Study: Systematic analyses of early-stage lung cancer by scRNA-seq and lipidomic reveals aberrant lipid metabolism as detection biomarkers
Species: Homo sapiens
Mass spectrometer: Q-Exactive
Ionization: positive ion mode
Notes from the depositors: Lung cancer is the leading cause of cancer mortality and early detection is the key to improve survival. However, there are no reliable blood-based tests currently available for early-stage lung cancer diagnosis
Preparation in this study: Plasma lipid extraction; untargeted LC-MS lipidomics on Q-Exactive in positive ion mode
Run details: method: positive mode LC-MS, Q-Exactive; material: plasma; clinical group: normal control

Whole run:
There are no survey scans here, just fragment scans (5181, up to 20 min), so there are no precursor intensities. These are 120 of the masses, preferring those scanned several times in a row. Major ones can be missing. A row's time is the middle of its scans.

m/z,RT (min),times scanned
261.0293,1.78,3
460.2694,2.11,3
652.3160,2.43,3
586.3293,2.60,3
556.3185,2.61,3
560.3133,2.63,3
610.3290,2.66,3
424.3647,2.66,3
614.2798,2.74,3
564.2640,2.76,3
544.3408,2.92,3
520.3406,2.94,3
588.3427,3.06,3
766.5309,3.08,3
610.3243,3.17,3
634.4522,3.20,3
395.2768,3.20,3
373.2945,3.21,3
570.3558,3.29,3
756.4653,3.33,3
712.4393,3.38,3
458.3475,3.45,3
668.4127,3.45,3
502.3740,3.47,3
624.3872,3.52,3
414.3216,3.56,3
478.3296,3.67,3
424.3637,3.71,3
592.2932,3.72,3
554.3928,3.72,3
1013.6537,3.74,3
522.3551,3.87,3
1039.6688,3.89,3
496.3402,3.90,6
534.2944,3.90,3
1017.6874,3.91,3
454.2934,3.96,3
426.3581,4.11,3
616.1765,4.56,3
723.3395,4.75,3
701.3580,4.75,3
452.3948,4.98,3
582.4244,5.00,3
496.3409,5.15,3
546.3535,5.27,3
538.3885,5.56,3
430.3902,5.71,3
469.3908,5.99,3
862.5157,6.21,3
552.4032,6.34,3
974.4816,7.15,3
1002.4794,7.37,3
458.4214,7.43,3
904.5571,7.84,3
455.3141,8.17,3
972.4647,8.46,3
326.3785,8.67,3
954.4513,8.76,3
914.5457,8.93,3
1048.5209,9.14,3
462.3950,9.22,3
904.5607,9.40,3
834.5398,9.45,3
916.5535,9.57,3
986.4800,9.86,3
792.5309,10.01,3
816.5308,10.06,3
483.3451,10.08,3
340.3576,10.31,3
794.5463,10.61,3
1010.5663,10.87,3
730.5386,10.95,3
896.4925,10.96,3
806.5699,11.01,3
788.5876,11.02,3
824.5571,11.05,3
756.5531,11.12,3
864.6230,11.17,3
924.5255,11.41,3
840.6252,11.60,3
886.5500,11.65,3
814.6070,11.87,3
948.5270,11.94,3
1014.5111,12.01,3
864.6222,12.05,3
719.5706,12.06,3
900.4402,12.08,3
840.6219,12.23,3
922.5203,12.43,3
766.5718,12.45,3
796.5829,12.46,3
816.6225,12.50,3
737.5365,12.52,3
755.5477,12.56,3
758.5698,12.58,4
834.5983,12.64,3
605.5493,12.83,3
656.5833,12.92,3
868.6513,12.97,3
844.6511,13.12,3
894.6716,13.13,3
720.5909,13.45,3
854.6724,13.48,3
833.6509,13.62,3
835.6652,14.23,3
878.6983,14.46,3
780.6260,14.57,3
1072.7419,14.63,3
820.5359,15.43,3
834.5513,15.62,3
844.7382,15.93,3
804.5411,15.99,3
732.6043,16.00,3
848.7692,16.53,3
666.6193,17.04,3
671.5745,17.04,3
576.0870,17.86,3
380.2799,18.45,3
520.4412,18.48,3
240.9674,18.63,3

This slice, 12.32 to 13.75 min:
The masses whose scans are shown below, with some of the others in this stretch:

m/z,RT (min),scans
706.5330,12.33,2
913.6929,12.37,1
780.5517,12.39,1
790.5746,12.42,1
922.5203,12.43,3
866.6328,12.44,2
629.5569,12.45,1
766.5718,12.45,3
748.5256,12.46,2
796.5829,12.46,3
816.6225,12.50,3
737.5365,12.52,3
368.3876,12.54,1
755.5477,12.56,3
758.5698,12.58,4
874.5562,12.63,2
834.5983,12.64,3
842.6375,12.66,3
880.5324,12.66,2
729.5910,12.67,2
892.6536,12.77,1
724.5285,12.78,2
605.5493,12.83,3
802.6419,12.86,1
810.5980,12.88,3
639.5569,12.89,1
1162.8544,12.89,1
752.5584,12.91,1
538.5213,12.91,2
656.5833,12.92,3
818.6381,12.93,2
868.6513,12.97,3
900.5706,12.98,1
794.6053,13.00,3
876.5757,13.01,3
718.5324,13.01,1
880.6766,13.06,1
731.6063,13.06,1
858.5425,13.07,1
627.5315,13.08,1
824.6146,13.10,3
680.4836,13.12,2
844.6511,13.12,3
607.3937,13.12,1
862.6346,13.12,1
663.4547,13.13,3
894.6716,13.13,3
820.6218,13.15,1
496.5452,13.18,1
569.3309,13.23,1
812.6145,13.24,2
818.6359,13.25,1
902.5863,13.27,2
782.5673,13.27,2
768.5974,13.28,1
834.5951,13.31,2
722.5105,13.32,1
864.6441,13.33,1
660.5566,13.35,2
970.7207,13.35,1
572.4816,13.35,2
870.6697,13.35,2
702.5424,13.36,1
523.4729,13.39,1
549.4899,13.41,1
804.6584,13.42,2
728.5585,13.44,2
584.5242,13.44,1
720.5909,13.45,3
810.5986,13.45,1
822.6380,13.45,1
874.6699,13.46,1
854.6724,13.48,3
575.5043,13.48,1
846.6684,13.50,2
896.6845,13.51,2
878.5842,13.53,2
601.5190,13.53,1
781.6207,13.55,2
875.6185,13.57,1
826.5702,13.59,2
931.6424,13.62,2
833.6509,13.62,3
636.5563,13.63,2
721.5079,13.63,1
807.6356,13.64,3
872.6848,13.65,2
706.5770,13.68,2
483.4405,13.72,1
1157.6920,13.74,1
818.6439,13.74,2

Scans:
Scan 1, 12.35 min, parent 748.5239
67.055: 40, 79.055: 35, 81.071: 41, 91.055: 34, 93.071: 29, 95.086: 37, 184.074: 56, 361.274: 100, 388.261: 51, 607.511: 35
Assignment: Composition C43H75NO7P+; not identified further. Likely class: Glycerophospholipids.
Peak assignments:
  m/z 67.055 C5H7+
  m/z 79.055 C6H7+
  m/z 81.071 C6H9+
  m/z 91.055 C7H7+
  m/z 93.071 C7H9+
  m/z 95.086 C7H11+
  m/z 184.074 C5H15NO4P+
  m/z 361.274 C23H37O3+
  m/z 388.261 C20H39NO4P+

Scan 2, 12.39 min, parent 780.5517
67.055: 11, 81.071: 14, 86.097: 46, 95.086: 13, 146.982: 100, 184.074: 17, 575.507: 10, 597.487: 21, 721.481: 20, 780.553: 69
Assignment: Composition C42H80NNaO8P+; not identified further.
Peak assignments:
  m/z 67.055 C5H7+
  m/z 81.071 C6H9+
  m/z 86.097 C5H12N+
  m/z 95.086 C7H11+
  m/z 146.982 C2H5NaO4P+
  m/z 721.481 C39H71NaO8P+
  m/z 780.553 C42H80NNaO8P+ (precursor)

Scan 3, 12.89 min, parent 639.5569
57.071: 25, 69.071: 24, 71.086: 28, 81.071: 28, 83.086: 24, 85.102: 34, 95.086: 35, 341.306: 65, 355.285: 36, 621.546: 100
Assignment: Composition C39H75O6+; not identified further. Likely class: Glycerolipids.
Peak assignments:
  m/z 57.071 C4H9+
  m/z 69.071 C5H9+
  m/z 71.086 C5H11+
  m/z 81.071 C6H9+
  m/z 83.086 C6H11+
  m/z 85.102 C6H13+
  m/z 95.086 C7H11+
  m/z 341.306 C21H41O3+
  m/z 355.285 C21H39O4+
  m/z 621.546 C39H73O5+

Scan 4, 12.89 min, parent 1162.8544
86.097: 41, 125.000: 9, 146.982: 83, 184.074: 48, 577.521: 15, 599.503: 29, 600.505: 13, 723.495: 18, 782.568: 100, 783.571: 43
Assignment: Low-mass fragments fit 86.097 C5H12N+.

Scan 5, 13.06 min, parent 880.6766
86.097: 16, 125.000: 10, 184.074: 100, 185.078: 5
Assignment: Composition C51H95NO8P+; not identified further. Likely class: Glycerophospholipids.
Peak assignments:
  m/z 86.097 C5H12N+
  m/z 125.000 C2H6O4P+
  m/z 184.074 C5H15NO4P+

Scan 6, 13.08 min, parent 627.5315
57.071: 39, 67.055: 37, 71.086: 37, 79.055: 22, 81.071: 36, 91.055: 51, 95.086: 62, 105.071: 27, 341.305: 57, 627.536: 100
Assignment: Composition C39H72NaO4+; not identified further. Another ion of the same compound would help confirm this.
Peak assignments:
  m/z 57.071 C4H9+
  m/z 67.055 C5H7+
  m/z 71.086 C5H11+
  m/z 79.055 C6H7+
  m/z 81.071 C6H9+
  m/z 91.055 C7H7+
  m/z 95.086 C7H11+
  m/z 105.071 C8H9+
  m/z 341.305 C21H41O3+
  m/z 627.536 C39H72NaO4+ (precursor)

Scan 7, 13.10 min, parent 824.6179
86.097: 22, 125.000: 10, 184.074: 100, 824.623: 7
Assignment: Composition C47H87NO8P+; not identified further. Likely class: Glycerophospholipids.
Peak assignments:
  m/z 86.097 C5H12N+
  m/z 125.000 C2H6O4P+
  m/z 184.074 C5H15NO4P+
  m/z 824.623 C47H87NO8P+ (precursor)

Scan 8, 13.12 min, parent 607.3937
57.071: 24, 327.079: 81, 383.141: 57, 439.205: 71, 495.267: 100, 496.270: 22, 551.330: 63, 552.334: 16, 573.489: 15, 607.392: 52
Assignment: Ion C38H56O4P+, likely [M+H]+ of C38H55O4P; structure open. Likely class: Organic phosphoric acids and derivatives.
Possible structures for C38H55O4P [M+H]+ (probability):
  15% CC(C)(C)c1ccc(OP(=O)(Oc2ccc(C(C)(C)C)cc2C(C)(C)C)Oc2ccc(C(C)(C)C)cc2C(C)(C)C)cc1 (in silico)
  14% (2-tert-butylphenyl) bis(2,4-ditert-butylphenyl) phosphate, CC(C)(C)c1ccc(OP(=O)(Oc2ccccc2C(C)(C)C)Oc2ccc(C(C)(C)C)cc2C(C)(C)C)c(C(C)(C)C)c1
  71% not listed
Peak assignments:
  m/z 57.071 C4H9+
  m/z 327.079 C18H16O4P+
  m/z 383.141 C22H24O4P+
  m/z 439.205 C26H32O4P+
  m/z 495.267 C30H40O4P+
  m/z 551.330 C34H48O4P+
  m/z 607.392 C38H56O4P+ (precursor)

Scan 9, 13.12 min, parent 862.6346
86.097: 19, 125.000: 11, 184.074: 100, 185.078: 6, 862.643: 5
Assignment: Level 3: PC 42:6 | C50H88NO8P | [M+H]+.
Peak assignments:
  m/z 86.097 C5H12N+
  m/z 125.000 C2H6O4P+
  m/z 184.074 C5H15NO4P+
  m/z 862.643 C50H89NO8P+ (precursor)

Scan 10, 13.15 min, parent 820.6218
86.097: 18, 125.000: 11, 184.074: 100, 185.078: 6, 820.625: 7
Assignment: Lipid: PC O-40:6 (C48H86NO7P, [M+H]+).
Peak assignments:
  m/z 86.097 C5H12N+
  m/z 125.000 C2H6O4P+
  m/z 184.074 C5H15NO4P+
  m/z 820.625 C48H87NO7P+ (precursor)

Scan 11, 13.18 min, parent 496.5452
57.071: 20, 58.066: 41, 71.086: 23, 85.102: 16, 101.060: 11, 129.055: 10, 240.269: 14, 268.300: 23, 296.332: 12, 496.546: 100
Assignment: Ion C33H70NO+, likely [M+H]+ of C33H69NO; structure open.
Peak assignments:
  m/z 57.071 C4H9+
  m/z 58.066 C3H8N+
  m/z 71.086 C5H11+
  m/z 85.102 C6H13+
  m/z 240.269 C16H34N+
  m/z 268.300 C18H38N+
  m/z 296.332 C20H42N+
  m/z 496.546 C33H70NO+ (precursor)

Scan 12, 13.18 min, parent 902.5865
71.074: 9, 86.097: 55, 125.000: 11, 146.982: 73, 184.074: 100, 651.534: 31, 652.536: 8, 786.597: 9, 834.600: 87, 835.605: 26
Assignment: Composition C49H86NNaO10P+; not identified further. Another ion of the same compound would help confirm this.
Peak assignments:
  m/z 86.097 C5H12N+
  m/z 146.982 C2H5NaO4P+

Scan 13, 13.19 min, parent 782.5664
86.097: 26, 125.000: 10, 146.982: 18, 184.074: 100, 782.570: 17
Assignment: Composition C42H82NNaO8P+; not identified further. Likely class: Glycerophospholipids.
Peak assignments:
  m/z 86.097 C5H12N+
  m/z 146.982 C2H5NaO4P+
  m/z 782.570 C42H82NNaO8P+ (precursor)

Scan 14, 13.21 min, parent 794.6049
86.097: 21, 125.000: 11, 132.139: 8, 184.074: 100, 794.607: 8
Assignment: ether phosphatidylcholine; PC O-38:5; C46H84NO7P; [M+H]+.
Peak assignments:
  m/z 86.097 C5H12N+
  m/z 125.000 C2H6O4P+
  m/z 132.139 C7H18NO+
  m/z 184.074 C5H15NO4P+
  m/z 794.607 C46H85NO7P+ (precursor)

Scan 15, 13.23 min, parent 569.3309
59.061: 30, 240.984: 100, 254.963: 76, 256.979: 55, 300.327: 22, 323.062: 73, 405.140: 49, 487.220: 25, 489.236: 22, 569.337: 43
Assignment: Low-mass fragments fit 59.061 C2H7N2+.

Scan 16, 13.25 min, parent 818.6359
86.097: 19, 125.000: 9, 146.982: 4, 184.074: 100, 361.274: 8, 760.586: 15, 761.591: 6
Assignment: Composition C47H90NNaO6P+; not identified further. Another ion of the same compound would help confirm this.
Peak assignments:
  m/z 86.097 C5H12N+
  m/z 146.982 C2H5NaO4P+

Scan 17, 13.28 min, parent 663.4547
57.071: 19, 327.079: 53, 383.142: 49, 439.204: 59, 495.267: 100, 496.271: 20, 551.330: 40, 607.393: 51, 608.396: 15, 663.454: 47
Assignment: [M+H]+ of Tris(2,4-di-tert-butylphenyl)phosphate (C42H63O4P); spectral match. CC(C)(C)c1ccc(OP(=O)(Oc2ccc(C(C)(C)C)cc2C(C)(C)C)Oc2ccc(C(C)(C)C)cc2C(C)(C)C)c(C(C)(C)C)c1. Belongs to Organic acids and derivatives / Organic phosphoric acids and derivatives.
Peak assignments:
  m/z 327.079 C18H16O4P+
  m/z 383.142 C22H24O4P+
  m/z 439.204 C26H32O4P+
  m/z 495.267 C30H40O4P+
  m/z 551.330 C34H48O4P+
  m/z 607.393 C38H56O4P+
  m/z 663.454 C42H64O4P+ (precursor)

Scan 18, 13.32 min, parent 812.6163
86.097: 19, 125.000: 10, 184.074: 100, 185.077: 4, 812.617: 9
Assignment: phosphatidylcholine; PC 38:3; C46H86NO8P; [M+H]+.
Peak assignments:
  m/z 86.097 C5H12N+
  m/z 125.000 C2H6O4P+
  m/z 184.074 C5H15NO4P+
  m/z 812.617 C46H87NO8P+ (precursor)

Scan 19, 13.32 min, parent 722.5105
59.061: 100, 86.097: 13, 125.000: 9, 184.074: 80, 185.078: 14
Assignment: Level 4: C41H73NO7P+.
Peak assignments:
  m/z 86.097 C5H12N+
  m/z 125.000 C2H6O4P+
  m/z 184.074 C5H15NO4P+

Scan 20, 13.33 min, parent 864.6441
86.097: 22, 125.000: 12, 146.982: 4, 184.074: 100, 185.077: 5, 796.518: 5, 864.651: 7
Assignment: Ion C50H91NO8P+, likely [M+H]+ of C50H90NO8P; structure open. Likely class: Glycerophospholipids.
Peak assignments:
  m/z 86.097 C5H12N+
  m/z 125.000 C2H6O4P+
  m/z 184.074 C5H15NO4P+
  m/z 864.651 C50H91NO8P+ (precursor)

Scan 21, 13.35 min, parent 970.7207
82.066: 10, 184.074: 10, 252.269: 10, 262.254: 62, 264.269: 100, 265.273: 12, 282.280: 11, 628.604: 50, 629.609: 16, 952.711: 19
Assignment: Ion C54H100NO13+, likely [M+H]+ of C54H99NO13; structure open. Likely class: Sphingolipids.
Peak assignments:
  m/z 82.066 C5H8N+
  m/z 252.269 C17H34N+
  m/z 262.254 C18H32N+
  m/z 264.269 C18H34N+
  m/z 282.280 C18H36NO+
  m/z 628.604 C42H78NO2+
  m/z 952.711 C54H98NO12+

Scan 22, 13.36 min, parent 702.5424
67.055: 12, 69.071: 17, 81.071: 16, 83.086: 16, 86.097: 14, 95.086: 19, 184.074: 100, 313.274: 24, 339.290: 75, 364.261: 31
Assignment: Composition C39H77NO7P+; not identified further. Likely class: Glycerophospholipids.
Peak assignments:
  m/z 67.055 C5H7+
  m/z 69.071 C5H9+
  m/z 81.071 C6H9+
  m/z 83.086 C6H11+
  m/z 86.097 C5H12N+
  m/z 95.086 C7H11+
  m/z 184.074 C5H15NO4P+
  m/z 313.274 C19H37O3+
  m/z 339.290 C21H39O3+
  m/z 364.261 C18H39NO4P+

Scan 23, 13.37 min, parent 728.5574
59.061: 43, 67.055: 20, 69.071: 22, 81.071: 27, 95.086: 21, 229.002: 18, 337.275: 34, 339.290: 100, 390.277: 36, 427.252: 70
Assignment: Composition C41H79NO7P+; not identified further.
Peak assignments:
  m/z 67.055 C5H7+
  m/z 69.071 C5H9+
  m/z 81.071 C6H9+
  m/z 95.086 C7H11+
  m/z 337.275 C21H37O3+
  m/z 339.290 C21H39O3+
  m/z 390.277 C20H41NO4P+
  m/z 427.252 C22H38NO5P+•

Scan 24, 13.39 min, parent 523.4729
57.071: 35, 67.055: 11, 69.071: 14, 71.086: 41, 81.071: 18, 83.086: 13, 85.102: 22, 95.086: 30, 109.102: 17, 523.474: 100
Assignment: Ion C33H63O4+, likely [M+H-H2O]+ of C33H64O5; structure open. Likely class: Glycerolipids.
Peak assignments:
  m/z 57.071 C4H9+
  m/z 67.055 C5H7+
  m/z 69.071 C5H9+
  m/z 71.086 C5H11+
  m/z 81.071 C6H9+
  m/z 83.086 C6H11+
  m/z 85.102 C6H13+
  m/z 95.086 C7H11+
  m/z 109.102 C8H13+
  m/z 523.474 C33H63O4+ (precursor)

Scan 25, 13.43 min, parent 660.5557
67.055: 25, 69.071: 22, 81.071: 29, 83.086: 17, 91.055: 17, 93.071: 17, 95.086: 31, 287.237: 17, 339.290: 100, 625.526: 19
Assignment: Fragments are those of a diacylglycerol. Mass fits DG 18:1_20:4, C41H70O5, as [M+NH4]+. Chain lengths come from the fragments; sn-positions and double-bond positions are open.
Peak assignments:
  m/z 67.055 C5H7+
  m/z 69.071 C5H9+
  m/z 81.071 C6H9+
  m/z 83.086 C6H11+
  m/z 91.055 C7H7+
  m/z 93.071 C7H9+
  m/z 95.086 C7H11+
  m/z 287.237 C20H31O+
  m/z 339.290 C21H39O3+
  m/z 625.526 C41H69O4+

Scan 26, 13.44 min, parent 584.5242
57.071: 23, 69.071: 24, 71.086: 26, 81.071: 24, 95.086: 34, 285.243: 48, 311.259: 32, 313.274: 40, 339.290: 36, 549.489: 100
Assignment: Composition C35H70NO5+; not identified further.
Peak assignments:
  m/z 57.071 C4H9+
  m/z 69.071 C5H9+
  m/z 71.086 C5H11+
  m/z 81.071 C6H9+
  m/z 95.086 C7H11+
  m/z 285.243 C17H33O3+
  m/z 311.259 C19H35O3+
  m/z 313.274 C19H37O3+
  m/z 339.290 C21H39O3+
  m/z 549.489 C35H65O4+

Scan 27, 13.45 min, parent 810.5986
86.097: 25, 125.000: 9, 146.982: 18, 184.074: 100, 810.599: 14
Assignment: Composition C46H85NO8P+; not identified further. Likely class: Glycerophospholipids.
Peak assignments:
  m/z 86.097 C5H12N+
  m/z 125.000 C2H6O4P+
  m/z 184.074 C5H15NO4P+
  m/z 810.599 C46H85NO8P+ (precursor)

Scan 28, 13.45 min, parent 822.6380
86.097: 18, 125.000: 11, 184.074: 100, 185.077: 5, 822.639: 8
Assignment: [M+H]+ of PC O-40:5, C48H88NO7P (rule-based lipid annotation).
Peak assignments:
  m/z 86.097 C5H12N+
  m/z 125.000 C2H6O4P+
  m/z 184.074 C5H15NO4P+
  m/z 822.639 C48H89NO7P+ (precursor)

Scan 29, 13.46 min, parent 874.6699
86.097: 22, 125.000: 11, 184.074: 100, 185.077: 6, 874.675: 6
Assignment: Ion C52H93NO7P+, likely [M+H]+ of C52H92NO7P; structure open. Likely class: Glycerophospholipids.
Peak assignments:
  m/z 86.097 C5H12N+
  m/z 125.000 C2H6O4P+
  m/z 184.074 C5H15NO4P+
  m/z 874.675 C52H93NO7P+ (precursor)

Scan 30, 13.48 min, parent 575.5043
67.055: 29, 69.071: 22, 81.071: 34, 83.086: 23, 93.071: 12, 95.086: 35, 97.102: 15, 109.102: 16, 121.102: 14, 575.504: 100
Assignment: Composition C37H67O4+; not identified further. Likely class: Glycerolipids.
Peak assignments:
  m/z 67.055 C5H7+
  m/z 69.071 C5H9+
  m/z 81.071 C6H9+
  m/z 83.086 C6H11+
  m/z 93.071 C7H9+
  m/z 95.086 C7H11+
  m/z 97.102 C7H13+
  m/z 109.102 C8H13+
  m/z 121.102 C9H13+
  m/z 575.504 C37H67O4+ (precursor)

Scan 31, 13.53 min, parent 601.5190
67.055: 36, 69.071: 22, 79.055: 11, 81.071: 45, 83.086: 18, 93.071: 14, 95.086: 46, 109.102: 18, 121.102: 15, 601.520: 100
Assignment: Ion C39H69O4+, likely [M+H-H2O]+ of C39H70O5; structure open. Likely class: Glycerolipids.
Peak assignments:
  m/z 67.055 C5H7+
  m/z 69.071 C5H9+
  m/z 79.055 C6H7+
  m/z 81.071 C6H9+
  m/z 83.086 C6H11+
  m/z 93.071 C7H9+
  m/z 95.086 C7H11+
  m/z 109.102 C8H13+
  m/z 121.102 C9H13+
  m/z 601.520 C39H69O4+ (precursor)

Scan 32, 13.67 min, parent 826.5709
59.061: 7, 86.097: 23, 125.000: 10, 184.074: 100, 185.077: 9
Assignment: Composition C47H82NNaO7P+; not identified further. Another ion of the same compound would help confirm this.
Peak assignments:
  m/z 86.097 C5H12N+

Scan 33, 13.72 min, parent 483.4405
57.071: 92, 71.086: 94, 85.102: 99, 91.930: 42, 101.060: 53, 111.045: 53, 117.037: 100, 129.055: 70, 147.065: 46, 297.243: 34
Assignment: Ion C30H59O4+, likely [M+H]+ of C30H58O4; structure open. Likely class: Fatty Acyls.
Possible structures for C30H58O4 [M+H]+ (probability):
  24% bis(10-methylundecyl) hexanedioate, CC(C)CCCCCCCCCOC(=O)CCCCC(=O)OCCCCCCCCCC(C)C
  9% didodecyl hexanedioate, CCCCCCCCCCCCOC(=O)CCCCC(=O)OCCCCCCCCCCCC
  5% bis(2-ethyldecyl) hexanedioate, CCCCCCCCC(CC)COC(=O)CCCCC(=O)OCC(CC)CCCCCCCC
  4% bis(2-butyloctyl) hexanedioate, CCCCCCC(CCCC)COC(=O)CCCCC(=O)OCC(CCCC)CCCCCC
  58% not listed
Peak assignments:
  m/z 57.071 C4H9+
  m/z 71.086 C5H11+
  m/z 85.102 C6H13+
  m/z 101.060 C5H9O2+
  m/z 111.045 C6H7O2+
  m/z 129.055 C6H9O3+
  m/z 147.065 C6H11O4+
  m/z 297.243 C18H33O3+

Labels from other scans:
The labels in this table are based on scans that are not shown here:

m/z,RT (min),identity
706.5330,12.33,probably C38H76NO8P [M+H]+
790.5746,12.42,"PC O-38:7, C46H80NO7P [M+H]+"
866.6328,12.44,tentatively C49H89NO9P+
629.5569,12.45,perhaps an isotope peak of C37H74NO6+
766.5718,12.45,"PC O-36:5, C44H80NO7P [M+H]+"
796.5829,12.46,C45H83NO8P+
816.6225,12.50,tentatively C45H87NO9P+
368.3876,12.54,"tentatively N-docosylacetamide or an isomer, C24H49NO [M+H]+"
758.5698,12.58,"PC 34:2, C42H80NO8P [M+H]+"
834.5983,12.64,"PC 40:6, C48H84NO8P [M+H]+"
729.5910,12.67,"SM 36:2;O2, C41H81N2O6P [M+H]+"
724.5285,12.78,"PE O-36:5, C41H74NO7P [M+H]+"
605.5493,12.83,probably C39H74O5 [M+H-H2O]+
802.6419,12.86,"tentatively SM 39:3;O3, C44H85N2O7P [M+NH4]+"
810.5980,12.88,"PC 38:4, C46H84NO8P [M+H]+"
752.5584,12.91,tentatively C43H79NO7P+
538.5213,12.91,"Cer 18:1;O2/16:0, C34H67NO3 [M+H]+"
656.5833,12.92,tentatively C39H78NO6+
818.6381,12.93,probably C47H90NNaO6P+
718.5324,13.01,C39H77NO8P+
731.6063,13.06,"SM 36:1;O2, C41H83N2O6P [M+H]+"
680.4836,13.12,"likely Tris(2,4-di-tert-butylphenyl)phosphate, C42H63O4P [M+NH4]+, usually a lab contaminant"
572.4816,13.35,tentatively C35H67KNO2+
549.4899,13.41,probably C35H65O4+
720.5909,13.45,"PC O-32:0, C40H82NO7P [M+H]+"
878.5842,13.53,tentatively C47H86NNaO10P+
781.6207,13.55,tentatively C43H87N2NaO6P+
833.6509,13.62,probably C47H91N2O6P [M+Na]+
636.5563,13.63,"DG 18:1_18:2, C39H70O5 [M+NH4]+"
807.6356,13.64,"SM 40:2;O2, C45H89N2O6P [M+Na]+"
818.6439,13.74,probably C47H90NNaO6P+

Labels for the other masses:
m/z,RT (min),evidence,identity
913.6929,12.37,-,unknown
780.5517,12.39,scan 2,C42H80NNaO8P+
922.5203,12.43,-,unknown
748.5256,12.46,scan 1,C43H75NO7P+
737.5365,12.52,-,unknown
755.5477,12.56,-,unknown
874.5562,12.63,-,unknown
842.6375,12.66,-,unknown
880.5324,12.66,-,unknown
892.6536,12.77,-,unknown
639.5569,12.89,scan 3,C39H75O6+
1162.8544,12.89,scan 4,unknown
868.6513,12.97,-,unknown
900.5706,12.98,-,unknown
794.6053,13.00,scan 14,"PC O-38:5, C46H84NO7P [M+H]+"
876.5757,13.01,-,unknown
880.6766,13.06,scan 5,C51H95NO8P+
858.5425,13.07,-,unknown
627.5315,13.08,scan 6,probably C39H72NaO4+
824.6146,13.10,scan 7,C47H87NO8P+
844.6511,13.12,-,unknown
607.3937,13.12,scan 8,probably C38H55O4P [M+H]+
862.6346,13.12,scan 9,"PC 42:6, C50H88NO8P [M+H]+"
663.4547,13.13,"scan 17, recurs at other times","putatively Tris(2,4-di-tert-butylphenyl)phosphate, C42H63O4P [M+H]+, usually a lab contaminant (perhaps background, or a peak's tail)"
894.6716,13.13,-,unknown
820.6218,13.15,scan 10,"PC O-40:6, C48H86NO7P [M+H]+"
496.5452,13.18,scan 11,probably C33H69NO [M+H]+
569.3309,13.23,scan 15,unknown
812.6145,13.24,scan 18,"PC 38:3, C46H86NO8P [M+H]+"
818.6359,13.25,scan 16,probably C47H90NNaO6P+
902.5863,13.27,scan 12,probably C49H86NNaO10P+
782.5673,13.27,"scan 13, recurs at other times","C42H82NNaO8P+ (perhaps background, or a peak's tail)"
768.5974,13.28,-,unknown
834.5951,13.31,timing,probably [M+Na]+ of the molecule that gives 812.6145 (PC 38:3)
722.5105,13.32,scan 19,C41H73NO7P+
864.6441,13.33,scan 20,probably C50H90NO8P [M+H]+
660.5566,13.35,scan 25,"DG 18:1_20:4, C41H70O5 [M+NH4]+"
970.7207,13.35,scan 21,probably C54H99NO13 [M+H]+
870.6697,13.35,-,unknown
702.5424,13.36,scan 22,C39H77NO7P+
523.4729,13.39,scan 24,probably C33H64O5 [M+H-H2O]+
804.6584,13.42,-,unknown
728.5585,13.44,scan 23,C41H79NO7P+
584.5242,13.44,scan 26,C35H70NO5+
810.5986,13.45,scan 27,C46H85NO8P+
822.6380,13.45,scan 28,"PC O-40:5, C48H88NO7P [M+H]+"
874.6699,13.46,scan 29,probably C52H92NO7P [M+H]+
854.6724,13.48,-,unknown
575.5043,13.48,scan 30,C37H67O4+
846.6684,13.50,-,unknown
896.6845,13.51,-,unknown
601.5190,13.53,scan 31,probably C39H70O5 [M+H-H2O]+
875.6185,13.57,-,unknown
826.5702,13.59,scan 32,probably C47H82NNaO7P+
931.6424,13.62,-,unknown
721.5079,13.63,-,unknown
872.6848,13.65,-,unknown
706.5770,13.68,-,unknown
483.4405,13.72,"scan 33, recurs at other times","probably C30H58O4 [M+H]+ (perhaps background, or a peak's tail)"
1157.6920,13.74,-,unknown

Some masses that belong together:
- At 13.24 min, 2 masses probably come from one molecule, PC 38:3 (C46H86NO8P): 812.6145 [M+H]+ and 834.5951 [M+Na]+.